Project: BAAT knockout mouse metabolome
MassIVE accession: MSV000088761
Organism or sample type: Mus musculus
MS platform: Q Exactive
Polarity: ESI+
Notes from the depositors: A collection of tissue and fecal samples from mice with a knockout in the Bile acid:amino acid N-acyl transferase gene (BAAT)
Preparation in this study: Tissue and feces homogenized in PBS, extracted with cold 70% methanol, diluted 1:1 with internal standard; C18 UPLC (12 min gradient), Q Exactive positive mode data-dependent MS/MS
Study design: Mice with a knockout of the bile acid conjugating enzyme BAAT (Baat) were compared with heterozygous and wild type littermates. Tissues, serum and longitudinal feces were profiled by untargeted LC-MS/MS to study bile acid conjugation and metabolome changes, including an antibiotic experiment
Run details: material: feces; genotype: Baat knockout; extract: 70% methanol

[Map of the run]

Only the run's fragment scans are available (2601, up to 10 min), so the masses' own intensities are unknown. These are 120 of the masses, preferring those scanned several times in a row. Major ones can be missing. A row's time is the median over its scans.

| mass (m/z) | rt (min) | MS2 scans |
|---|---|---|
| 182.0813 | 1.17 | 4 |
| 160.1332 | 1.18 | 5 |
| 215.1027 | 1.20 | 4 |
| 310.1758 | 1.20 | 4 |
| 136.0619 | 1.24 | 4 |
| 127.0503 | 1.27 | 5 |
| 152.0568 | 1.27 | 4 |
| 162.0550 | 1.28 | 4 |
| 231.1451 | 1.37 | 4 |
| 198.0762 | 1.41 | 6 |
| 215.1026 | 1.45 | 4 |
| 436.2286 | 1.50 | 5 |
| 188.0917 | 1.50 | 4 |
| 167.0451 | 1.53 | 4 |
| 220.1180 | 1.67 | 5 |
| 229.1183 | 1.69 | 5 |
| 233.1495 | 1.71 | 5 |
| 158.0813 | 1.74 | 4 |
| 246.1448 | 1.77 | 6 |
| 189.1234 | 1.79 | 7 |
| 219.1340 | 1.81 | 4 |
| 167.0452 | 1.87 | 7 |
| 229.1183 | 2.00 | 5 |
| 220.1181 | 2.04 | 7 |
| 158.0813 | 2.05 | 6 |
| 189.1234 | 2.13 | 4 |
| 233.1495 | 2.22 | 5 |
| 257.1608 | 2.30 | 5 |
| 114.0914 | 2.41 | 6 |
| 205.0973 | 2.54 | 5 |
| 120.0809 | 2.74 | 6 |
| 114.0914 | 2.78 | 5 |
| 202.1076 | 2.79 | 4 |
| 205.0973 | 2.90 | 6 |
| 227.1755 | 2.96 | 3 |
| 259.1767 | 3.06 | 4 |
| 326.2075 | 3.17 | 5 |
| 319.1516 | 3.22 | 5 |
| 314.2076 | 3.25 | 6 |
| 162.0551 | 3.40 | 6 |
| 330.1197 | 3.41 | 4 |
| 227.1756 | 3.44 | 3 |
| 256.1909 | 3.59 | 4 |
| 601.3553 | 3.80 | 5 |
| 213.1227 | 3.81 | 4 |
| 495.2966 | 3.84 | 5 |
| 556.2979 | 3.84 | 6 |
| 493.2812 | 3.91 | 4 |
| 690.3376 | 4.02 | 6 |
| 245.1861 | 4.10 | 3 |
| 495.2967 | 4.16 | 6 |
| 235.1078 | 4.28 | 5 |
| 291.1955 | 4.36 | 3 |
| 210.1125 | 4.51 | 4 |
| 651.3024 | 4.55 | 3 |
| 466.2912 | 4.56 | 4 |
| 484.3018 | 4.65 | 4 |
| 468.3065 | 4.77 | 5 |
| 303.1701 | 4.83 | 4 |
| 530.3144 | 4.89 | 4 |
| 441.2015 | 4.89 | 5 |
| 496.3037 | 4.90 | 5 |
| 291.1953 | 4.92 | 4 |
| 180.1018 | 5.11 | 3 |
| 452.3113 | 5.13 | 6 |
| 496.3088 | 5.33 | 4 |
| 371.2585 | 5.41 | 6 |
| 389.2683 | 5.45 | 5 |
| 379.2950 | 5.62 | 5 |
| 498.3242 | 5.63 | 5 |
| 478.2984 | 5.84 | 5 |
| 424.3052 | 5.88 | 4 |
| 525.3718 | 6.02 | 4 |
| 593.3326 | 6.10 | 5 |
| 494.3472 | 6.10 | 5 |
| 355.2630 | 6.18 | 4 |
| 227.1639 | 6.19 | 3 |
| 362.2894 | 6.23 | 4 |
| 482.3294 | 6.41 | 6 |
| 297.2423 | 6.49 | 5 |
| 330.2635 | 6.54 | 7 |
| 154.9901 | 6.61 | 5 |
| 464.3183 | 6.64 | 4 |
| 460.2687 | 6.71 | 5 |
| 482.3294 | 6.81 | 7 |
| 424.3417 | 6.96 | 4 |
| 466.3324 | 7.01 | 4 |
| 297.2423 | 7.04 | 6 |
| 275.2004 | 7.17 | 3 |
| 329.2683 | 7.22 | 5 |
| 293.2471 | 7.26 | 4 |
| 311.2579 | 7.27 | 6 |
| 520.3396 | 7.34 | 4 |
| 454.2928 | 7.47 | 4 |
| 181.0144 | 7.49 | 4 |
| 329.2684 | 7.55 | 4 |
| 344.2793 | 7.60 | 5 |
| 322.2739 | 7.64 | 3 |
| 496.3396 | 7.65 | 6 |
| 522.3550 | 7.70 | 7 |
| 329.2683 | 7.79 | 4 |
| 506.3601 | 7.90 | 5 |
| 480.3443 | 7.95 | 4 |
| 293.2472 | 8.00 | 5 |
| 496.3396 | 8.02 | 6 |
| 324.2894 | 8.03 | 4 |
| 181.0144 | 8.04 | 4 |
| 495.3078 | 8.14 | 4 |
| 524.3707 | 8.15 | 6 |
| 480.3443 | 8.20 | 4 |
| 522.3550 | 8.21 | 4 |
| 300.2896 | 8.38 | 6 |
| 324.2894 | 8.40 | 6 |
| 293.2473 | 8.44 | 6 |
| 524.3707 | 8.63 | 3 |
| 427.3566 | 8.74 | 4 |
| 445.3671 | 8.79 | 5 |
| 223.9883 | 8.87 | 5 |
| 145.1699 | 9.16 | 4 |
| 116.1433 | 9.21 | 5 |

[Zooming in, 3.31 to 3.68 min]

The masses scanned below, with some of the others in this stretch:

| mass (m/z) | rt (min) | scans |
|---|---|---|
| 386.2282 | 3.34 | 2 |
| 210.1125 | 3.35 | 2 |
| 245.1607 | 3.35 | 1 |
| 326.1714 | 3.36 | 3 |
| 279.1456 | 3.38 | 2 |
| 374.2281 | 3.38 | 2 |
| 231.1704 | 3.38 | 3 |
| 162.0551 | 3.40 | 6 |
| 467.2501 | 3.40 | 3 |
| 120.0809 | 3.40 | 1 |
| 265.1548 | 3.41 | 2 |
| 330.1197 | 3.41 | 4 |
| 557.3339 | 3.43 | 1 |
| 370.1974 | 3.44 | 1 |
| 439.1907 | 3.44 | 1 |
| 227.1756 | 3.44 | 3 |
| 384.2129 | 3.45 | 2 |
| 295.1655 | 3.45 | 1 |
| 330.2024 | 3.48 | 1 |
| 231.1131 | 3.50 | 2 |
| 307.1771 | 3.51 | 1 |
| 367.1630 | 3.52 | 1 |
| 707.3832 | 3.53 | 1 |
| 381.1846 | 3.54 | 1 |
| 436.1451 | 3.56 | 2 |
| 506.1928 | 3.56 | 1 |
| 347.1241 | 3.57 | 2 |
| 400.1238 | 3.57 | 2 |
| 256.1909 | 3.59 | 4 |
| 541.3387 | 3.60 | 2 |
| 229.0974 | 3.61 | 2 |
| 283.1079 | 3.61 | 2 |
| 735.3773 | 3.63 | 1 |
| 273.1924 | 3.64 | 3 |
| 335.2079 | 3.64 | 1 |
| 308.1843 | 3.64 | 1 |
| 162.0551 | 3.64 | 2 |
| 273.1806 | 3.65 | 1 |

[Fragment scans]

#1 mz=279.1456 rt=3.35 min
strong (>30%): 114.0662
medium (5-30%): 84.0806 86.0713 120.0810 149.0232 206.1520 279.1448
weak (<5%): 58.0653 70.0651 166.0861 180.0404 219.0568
Likely CN(CC(=O)NC(Cc1ccccc1)C(=O)O)C(=N)N or a close isomer (C13H18N4O3, [M+H]+). Estimated probability 0.70.
Peak assignments:
  84.0806 C5H10N+
  86.0713 C3H8N3+
  114.0662 C4H8N3O+
  120.0810 C8H10N+
  149.0232 C8H5O3+
  166.0861 C9H12NO2+
  279.1448 C13H19N4O3+ (precursor)

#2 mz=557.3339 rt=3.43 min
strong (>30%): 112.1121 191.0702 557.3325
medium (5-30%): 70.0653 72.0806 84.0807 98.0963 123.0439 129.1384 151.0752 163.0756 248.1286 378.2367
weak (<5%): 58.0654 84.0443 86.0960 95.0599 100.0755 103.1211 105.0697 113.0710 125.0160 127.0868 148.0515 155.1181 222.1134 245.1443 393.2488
Likely formula C30H44N4O6 ([M+H]+, ion C30H45N4O6+). Estimated probability 0.82.
Peak assignments:
  58.0654 C3H8N+
  70.0653 C4H8N+
  72.0806 C4H10N+
  84.0807 C5H10N+
  86.0960 C5H12N+
  95.0599 C5H7N2+
  98.0963 C6H12N+
  100.0755 C5H10NO+
  105.0697 C8H9+
  112.1121 C7H14N+
  113.0710 C5H9N2O+
  123.0439 C7H7O2+
  129.1384 C7H17N2+
  151.0752 C9H11O2+
  155.1181 C8H15N2O+
  163.0756 C10H11O2+
  191.0702 C11H11O3+
  248.1286 C14H18NO3+
  393.2488 C20H33N4O4+
  557.3325 C30H45N4O6+ (precursor)
Chance of each structure for C30H44N4O6 [M+H]+:
  COc1ccc(C=CC(=O)NCCCNCCCCN(CCCN)C(=O)CCc2ccc(O)c(O)c2)cc1OC (in silico): 0.06
  COc1ccc(C=CC(=O)NCCCNCCCCNCCCNC(=O)CCc2ccc(O)c(O)c2)cc1OC (in silico): 0.05
  not listed: 0.89

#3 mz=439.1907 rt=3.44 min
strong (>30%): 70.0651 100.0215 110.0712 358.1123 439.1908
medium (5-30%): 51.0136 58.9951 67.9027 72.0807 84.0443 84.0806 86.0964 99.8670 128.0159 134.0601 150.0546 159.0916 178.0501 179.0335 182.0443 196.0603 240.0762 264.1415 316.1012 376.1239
Ion formula probably C17H31N2O11+. A better scan would help confirm this. Estimated probability 0.51.
Peak assignments:
  70.0651 C4H8N+
  72.0807 C4H10N+
  84.0443 C4H6NO+
  84.0806 C5H10N+
  86.0964 C5H12N+
  134.0601 C8H8NO+
  150.0546 C8H8NO2+
  159.0916 C10H11N2+
  178.0501 C9H8NO3+
  179.0335 C9H7O4+
  182.0443 C8H8NO4+
  196.0603 C9H10NO4+
  358.1123 C15H20NO9+
  376.1239 C15H22NO10+
  439.1908 C17H31N2O11+ (precursor)

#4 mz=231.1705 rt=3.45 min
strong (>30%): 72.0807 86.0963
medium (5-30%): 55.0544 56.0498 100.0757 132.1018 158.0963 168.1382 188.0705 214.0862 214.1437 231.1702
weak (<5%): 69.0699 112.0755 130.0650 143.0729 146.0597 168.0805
Likely formula C11H22N2O3 ([M+H]+, ion C11H23N2O3+). Estimated probability 0.99. Class: Carboxylic acids and derivatives.
Peak assignments:
  55.0544 C4H7+
  56.0498 C3H6N+
  72.0807 C4H10N+
  86.0963 C5H12N+
  100.0757 C5H10NO+
  132.1018 C6H14NO2+
  168.1382 C10H18NO+
  214.1437 C11H20NO3+
  231.1702 C11H23N2O3+ (precursor)
Chance of each structure for C11H22N2O3 [M+H]+:
  Valylleucine, CC(C)CC(NC(=O)C(N)C(C)C)C(=O)O: 0.20
  ValylIsoleucine, CCC(C)C(NC(=O)C(N)C(C)C)C(=O)O: 0.08
  2-(5-aminopentanoylamino)-4-methylpentanoic acid, CC(C)CC(NC(=O)CCCCN)C(=O)O: 0.05
  not listed: 0.67

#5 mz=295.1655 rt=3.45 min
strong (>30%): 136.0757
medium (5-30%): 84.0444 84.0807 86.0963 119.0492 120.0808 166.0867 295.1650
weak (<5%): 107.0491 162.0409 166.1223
Likely formula C15H22N2O4 ([M+H]+, ion C15H23N2O4+). Estimated probability 0.98. Class: Carboxylic acids and derivatives.
Peak assignments:
  84.0444 C4H6NO+
  84.0807 C5H10N+
  86.0963 C5H12N+
  119.0492 C8H7O+
  120.0808 C8H10N+
  136.0757 C8H10NO+
  166.0867 C9H12NO2+
  166.1223 C10H16NO+
  295.1650 C15H23N2O4+ (precursor)
Chance of each structure for C15H22N2O4 [M+H]+:
  H-Tyr-Leu-OH, CC(C)CC(NC(=O)C(N)Cc1ccc(O)cc1)C(=O)O: 0.11
  H-Tyr-Ile-OH, CCC(C)C(NC(=O)C(N)Cc1ccc(O)cc1)C(=O)O: 0.07
  not listed: 0.82

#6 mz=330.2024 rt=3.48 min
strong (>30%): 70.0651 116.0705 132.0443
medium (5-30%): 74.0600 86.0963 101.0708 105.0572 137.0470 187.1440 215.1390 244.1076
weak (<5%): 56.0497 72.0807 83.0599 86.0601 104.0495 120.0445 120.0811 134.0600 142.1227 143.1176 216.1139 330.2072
Likely formula C15H27N3O5 ([M+H]+, ion C15H28N3O5+). Estimated probability 0.95. Class: Carboxylic acids and derivatives.
Peak assignments:
  70.0651 C4H8N+
  74.0600 C3H8NO+
  86.0601 C4H8NO+
  86.0963 C5H12N+
  101.0708 C4H9N2O+
  104.0495 C7H6N+
  105.0572 C7H7N+•
  116.0705 C5H10NO2+
  120.0445 C7H6NO+
  132.0443 C8H6NO+
  134.0600 C8H8NO+
  137.0470 C7H7NO2+•
  187.1440 C9H19N2O2+
  215.1390 C10H19N2O3+
Chance of each structure for C15H27N3O5 [M+H]+:
  Thr-Leu-Pro, CC(C)CC(NC(=O)C(N)C(C)O)C(=O)N1CCCC1C(=O)O: 0.09
  Thr-Ile-Pro, CCC(C)C(NC(=O)C(N)C(C)O)C(=O)N1CCCC1C(=O)O: 0.09
  not listed: 0.82

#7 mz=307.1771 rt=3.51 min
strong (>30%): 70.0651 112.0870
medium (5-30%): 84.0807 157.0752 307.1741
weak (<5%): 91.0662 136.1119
Fragments with one fitting formula: 112.0870 C5H10N3+, 84.0807 C5H10N+, 70.0651 C4H8N+. Often a marker: 70.0651 (proline immonium); isomers are possible.

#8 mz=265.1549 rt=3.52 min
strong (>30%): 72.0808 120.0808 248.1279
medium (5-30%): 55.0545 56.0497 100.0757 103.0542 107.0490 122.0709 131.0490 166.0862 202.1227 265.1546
Likely 2-(5-aminopentanoylamino)-3-phenylpropanoic acid, NCCCCC(=O)NC(Cc1ccccc1)C(=O)O (C14H20N2O3, [M+H]+). Estimated probability 0.72. Class: Carboxylic acids and derivatives.
Peak assignments:
  55.0545 C4H7+
  56.0497 C3H6N+
  72.0808 C4H10N+ (*CCCCN)
  100.0757 C5H10NO+ (*C(=O)CCCCN)
  103.0542 C8H7+
  107.0490 C7H7O+
  120.0808 C8H10N+ phenylalanine immonium
  131.0490 C9H7O+
  166.0862 C9H12NO2+ (*NC(Cc1ccccc1)C(=O)O)
  202.1227 C13H16NO+
  248.1279 C14H18NO3+
  265.1546 C14H21N2O3+ (precursor)
Chance of each structure for C14H20N2O3 [M+H]+:
  2-(5-aminopentanoylamino)-3-phenylpropanoic acid, NCCCCC(=O)NC(Cc1ccccc1)C(=O)O: 0.72
  not listed: 0.28

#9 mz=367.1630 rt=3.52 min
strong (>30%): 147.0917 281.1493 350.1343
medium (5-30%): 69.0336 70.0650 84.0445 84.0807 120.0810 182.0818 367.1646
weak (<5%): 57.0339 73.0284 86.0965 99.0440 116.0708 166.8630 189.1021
Fragments with one fitting formula: 147.0917 C9H11N2+, 120.0810 C8H10N+, 84.0807 C5H10N+, 84.0445 C4H6NO+, 70.0650 C4H8N+, 69.0336 C4H5O+. Often a marker: 84.0807 (lysine or pipecolate immonium); isomers are possible.

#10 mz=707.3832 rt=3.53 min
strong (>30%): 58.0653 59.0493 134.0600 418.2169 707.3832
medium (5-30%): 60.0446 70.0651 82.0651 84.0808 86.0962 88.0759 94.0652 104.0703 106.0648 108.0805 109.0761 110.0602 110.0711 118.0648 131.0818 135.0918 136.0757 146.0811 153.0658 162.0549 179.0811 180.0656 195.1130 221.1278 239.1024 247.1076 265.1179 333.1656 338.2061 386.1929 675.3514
Fragments with one fitting formula: 153.0658 C7H9N2O2+, 146.0811 C6H12NO3+, 136.0757 C8H10NO+, 135.0918 C8H11N2+, 131.0818 C5H11N2O2+, 118.0648 C8H8N+, 110.0711 C5H8N3+, 110.0602 C6H8NO+, 109.0761 C6H9N2+, 108.0805 C7H10N+, 106.0648 C7H8N+, 104.0703 C4H10NO2+, 94.0652 C6H8N+, 88.0759 C4H10NO+, 86.0962 C5H12N+, 84.0808 C5H10N+, 82.0651 C5H8N+, 70.0651 C4H8N+, 60.0446 C2H6NO+, 59.0493 C3H7O+, 58.0653 C3H8N+. Often a marker: 70.0651 (proline immonium); isomers are possible.

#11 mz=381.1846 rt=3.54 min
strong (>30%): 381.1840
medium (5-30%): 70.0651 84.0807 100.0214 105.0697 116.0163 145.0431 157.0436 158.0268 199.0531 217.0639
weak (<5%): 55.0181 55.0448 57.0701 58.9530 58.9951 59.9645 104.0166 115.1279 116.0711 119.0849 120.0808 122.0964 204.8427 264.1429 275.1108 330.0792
Ion formula probably C18H26N3O6+. The selected precursor is its M+1 isotope peak.

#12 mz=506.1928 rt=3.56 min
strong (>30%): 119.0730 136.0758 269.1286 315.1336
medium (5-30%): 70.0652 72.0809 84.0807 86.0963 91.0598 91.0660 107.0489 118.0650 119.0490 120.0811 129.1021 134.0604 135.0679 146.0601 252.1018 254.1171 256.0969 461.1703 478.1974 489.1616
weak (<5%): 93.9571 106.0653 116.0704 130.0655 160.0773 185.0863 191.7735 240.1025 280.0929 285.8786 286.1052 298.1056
Likely formula C27H27N3O7 ([M+H]+, ion C27H28N3O7+). Estimated probability 0.70. Class: Carboxylic acids and derivatives.
Peak assignments:
  70.0652 C4H8N+
  72.0809 C4H10N+
  84.0807 C5H10N+
  86.0963 C5H12N+
  107.0489 C7H7O+
  116.0704 C5H10NO2+
  118.0650 C8H8N+
  119.0490 C8H7O+
  119.0730 C8H9N+•
  120.0811 C8H10N+
  129.1021 C6H13N2O+
  130.0655 C9H8N+
  134.0604 C8H8NO+
  135.0679 C8H9NO+•
  136.0758 C8H10NO+
  146.0601 C9H8NO+
  240.1025 C15H14NO2+
  252.1018 C16H14NO2+
  254.1171 C16H16NO2+
  256.0969 C15H14NO3+
  269.1286 C16H17N2O2+
  315.1336 C17H19N2O4+
  461.1703 C26H25N2O6+
  478.1974 C26H28N3O6+
Chance of each structure for C27H27N3O7 [M+H]+:
  NC1Cc2ccc(O)c(c2)Oc2ccc(cc2)CC(C(=O)O)NC(=O)C(Cc2ccc(O)cc2)NC1=O (in silico): 0.12
  not listed: 0.88

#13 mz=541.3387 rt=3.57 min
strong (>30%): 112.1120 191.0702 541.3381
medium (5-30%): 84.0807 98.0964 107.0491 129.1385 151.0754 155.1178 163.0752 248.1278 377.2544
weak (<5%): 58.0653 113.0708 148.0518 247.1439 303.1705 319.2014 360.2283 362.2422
Likely formula C30H44N4O5 ([M+H]+, ion C30H45N4O5+). Estimated probability 0.90.
Peak assignments:
  58.0653 C3H8N+
  84.0807 C5H10N+
  98.0964 C6H12N+
  107.0491 C7H7O+
  112.1120 C7H14N+
  129.1385 C7H17N2+
  151.0754 C9H11O2+
  155.1178 C8H15N2O+
  163.0752 C10H11O2+
  191.0702 C11H11O3+
  248.1278 C14H18NO3+
  303.1705 C17H23N2O3+
  377.2544 C20H33N4O3+
  541.3381 C30H45N4O5+ (precursor)

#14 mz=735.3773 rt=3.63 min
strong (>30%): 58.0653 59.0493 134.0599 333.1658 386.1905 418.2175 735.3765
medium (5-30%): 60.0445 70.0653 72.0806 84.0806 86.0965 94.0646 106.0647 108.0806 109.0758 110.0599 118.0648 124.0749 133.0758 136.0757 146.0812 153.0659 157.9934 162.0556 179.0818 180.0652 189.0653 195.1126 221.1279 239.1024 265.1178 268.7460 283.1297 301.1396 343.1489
Fragments with one fitting formula: 153.0659 C7H9N2O2+, 146.0812 C6H12NO3+, 136.0757 C8H10NO+, 133.0758 C8H9N2+, 118.0648 C8H8N+, 110.0599 C6H8NO+, 109.0758 C6H9N2+, 108.0806 C7H10N+, 106.0647 C7H8N+, 94.0646 C6H8N+, 86.0965 C5H12N+, 84.0806 C5H10N+, 72.0806 C4H10N+, 70.0653 C4H8N+, 60.0445 C2H6NO+, 59.0493 C3H7O+, 58.0653 C3H8N+.

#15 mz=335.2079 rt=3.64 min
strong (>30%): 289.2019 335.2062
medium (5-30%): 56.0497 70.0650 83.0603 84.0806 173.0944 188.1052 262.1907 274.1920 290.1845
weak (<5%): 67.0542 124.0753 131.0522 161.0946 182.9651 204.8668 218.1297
Candidate ion formulas, none certain: C17H27N4O3+, score 0.86. If right, neutral C17H26N4O3, [M+H]+. If C17H27N4O3+: fragments: 289.2019 C16H25N4O+, 274.1920 C16H24N3O+, 262.1907 C15H24N3O+, 124.0753 C7H10NO+, 84.0806 C5H10N+, 83.0603 C4H7N2+, 70.0650 C4H8N+, 56.0497 C3H6N+. Losses from the precursor: CH2O2 to 289.2019.

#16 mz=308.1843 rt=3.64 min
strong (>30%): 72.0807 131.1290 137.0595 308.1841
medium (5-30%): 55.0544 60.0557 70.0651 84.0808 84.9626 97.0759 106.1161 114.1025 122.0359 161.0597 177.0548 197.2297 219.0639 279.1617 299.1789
Fragments with one fitting formula: 131.1290 C5H15N4+, 114.1025 C5H12N3+, 97.0759 C5H9N2+, 84.0808 C5H10N+, 72.0807 C4H10N+, 70.0651 C4H8N+, 55.0544 C4H7+. Often a marker: 70.0651 (proline immonium); isomers are possible.

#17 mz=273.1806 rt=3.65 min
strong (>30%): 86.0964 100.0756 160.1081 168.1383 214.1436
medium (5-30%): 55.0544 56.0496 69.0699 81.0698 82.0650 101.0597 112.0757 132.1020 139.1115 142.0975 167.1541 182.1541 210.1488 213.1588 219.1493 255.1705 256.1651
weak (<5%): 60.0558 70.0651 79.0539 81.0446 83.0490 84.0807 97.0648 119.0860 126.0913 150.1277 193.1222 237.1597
Ion formula probably C13H25N2O4+. Estimated probability 0.53.
Peak assignments:
  55.0544 C4H7+
  56.0496 C3H6N+
  69.0699 C5H9+
  81.0446 C4H5N2+
  81.0698 C6H9+
  82.0650 C5H8N+
  83.0490 C5H7O+
  86.0964 C5H12N+
  100.0756 C5H10NO+
  101.0597 C5H9O2+
  112.0757 C6H10NO+
  132.1020 C6H14NO2+
  139.1115 C9H15O+
  167.1541 C10H19N2+
  168.1383 C10H18NO+
  182.1541 C11H20NO+
  193.1222 C12H17O2+
  210.1488 C12H20NO2+
  213.1588 C11H21N2O2+
  214.1436 C11H20NO3+
  219.1493 C13H19N2O+
  237.1597 C13H21N2O2+
  255.1705 C13H23N2O3+

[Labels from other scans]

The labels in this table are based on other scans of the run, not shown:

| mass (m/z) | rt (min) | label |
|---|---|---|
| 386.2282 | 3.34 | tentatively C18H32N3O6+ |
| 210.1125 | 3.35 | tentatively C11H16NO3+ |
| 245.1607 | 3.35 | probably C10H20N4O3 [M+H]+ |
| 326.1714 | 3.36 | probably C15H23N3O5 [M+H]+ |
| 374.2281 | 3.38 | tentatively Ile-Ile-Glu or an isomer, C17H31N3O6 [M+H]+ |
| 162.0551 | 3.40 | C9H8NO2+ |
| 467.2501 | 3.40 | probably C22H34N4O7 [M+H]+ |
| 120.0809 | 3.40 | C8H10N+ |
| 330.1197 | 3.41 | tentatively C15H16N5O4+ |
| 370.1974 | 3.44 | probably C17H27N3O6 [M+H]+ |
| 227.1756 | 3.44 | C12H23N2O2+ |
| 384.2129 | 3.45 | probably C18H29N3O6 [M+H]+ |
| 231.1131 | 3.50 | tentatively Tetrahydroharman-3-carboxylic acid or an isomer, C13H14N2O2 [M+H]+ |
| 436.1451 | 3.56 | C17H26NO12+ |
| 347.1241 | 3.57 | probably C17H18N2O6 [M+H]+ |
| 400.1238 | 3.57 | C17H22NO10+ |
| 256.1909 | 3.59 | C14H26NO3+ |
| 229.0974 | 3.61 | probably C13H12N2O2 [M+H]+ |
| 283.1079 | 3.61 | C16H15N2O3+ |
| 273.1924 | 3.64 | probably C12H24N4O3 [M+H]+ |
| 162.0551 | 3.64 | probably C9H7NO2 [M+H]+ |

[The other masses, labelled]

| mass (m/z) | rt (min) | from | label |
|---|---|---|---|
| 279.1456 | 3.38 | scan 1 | likely CN(CC(=O)NC(Cc1ccccc1)C(=O)O)C(=N)N or an isomer, C13H18N4O3 [M+H]+ |
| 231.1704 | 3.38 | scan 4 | probably C11H22N2O3 [M+H]+ |
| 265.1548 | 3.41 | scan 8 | likely 2-(5-aminopentanoylamino)-3-phenylpropanoic acid, C14H20N2O3 [M+H]+ |
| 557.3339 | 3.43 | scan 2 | probably C30H44N4O6 [M+H]+ |
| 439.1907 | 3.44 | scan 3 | tentatively C17H31N2O11+ |
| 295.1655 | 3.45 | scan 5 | probably C15H22N2O4 [M+H]+ |
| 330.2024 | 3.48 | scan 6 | probably C15H27N3O5 [M+H]+ |
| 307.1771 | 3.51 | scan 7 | unknown |
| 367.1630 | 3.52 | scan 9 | unknown |
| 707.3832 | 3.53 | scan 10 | unknown |
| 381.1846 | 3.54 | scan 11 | perhaps an isotope peak of C18H26N3O6+ |
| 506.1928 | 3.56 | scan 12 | probably C27H27N3O7 [M+H]+ |
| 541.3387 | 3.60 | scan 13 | probably C30H44N4O5 [M+H]+ |
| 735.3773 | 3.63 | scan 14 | unknown |
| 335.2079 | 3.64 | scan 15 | unknown |
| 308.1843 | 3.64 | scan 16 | unknown |
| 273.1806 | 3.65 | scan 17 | tentatively C13H25N2O4+ |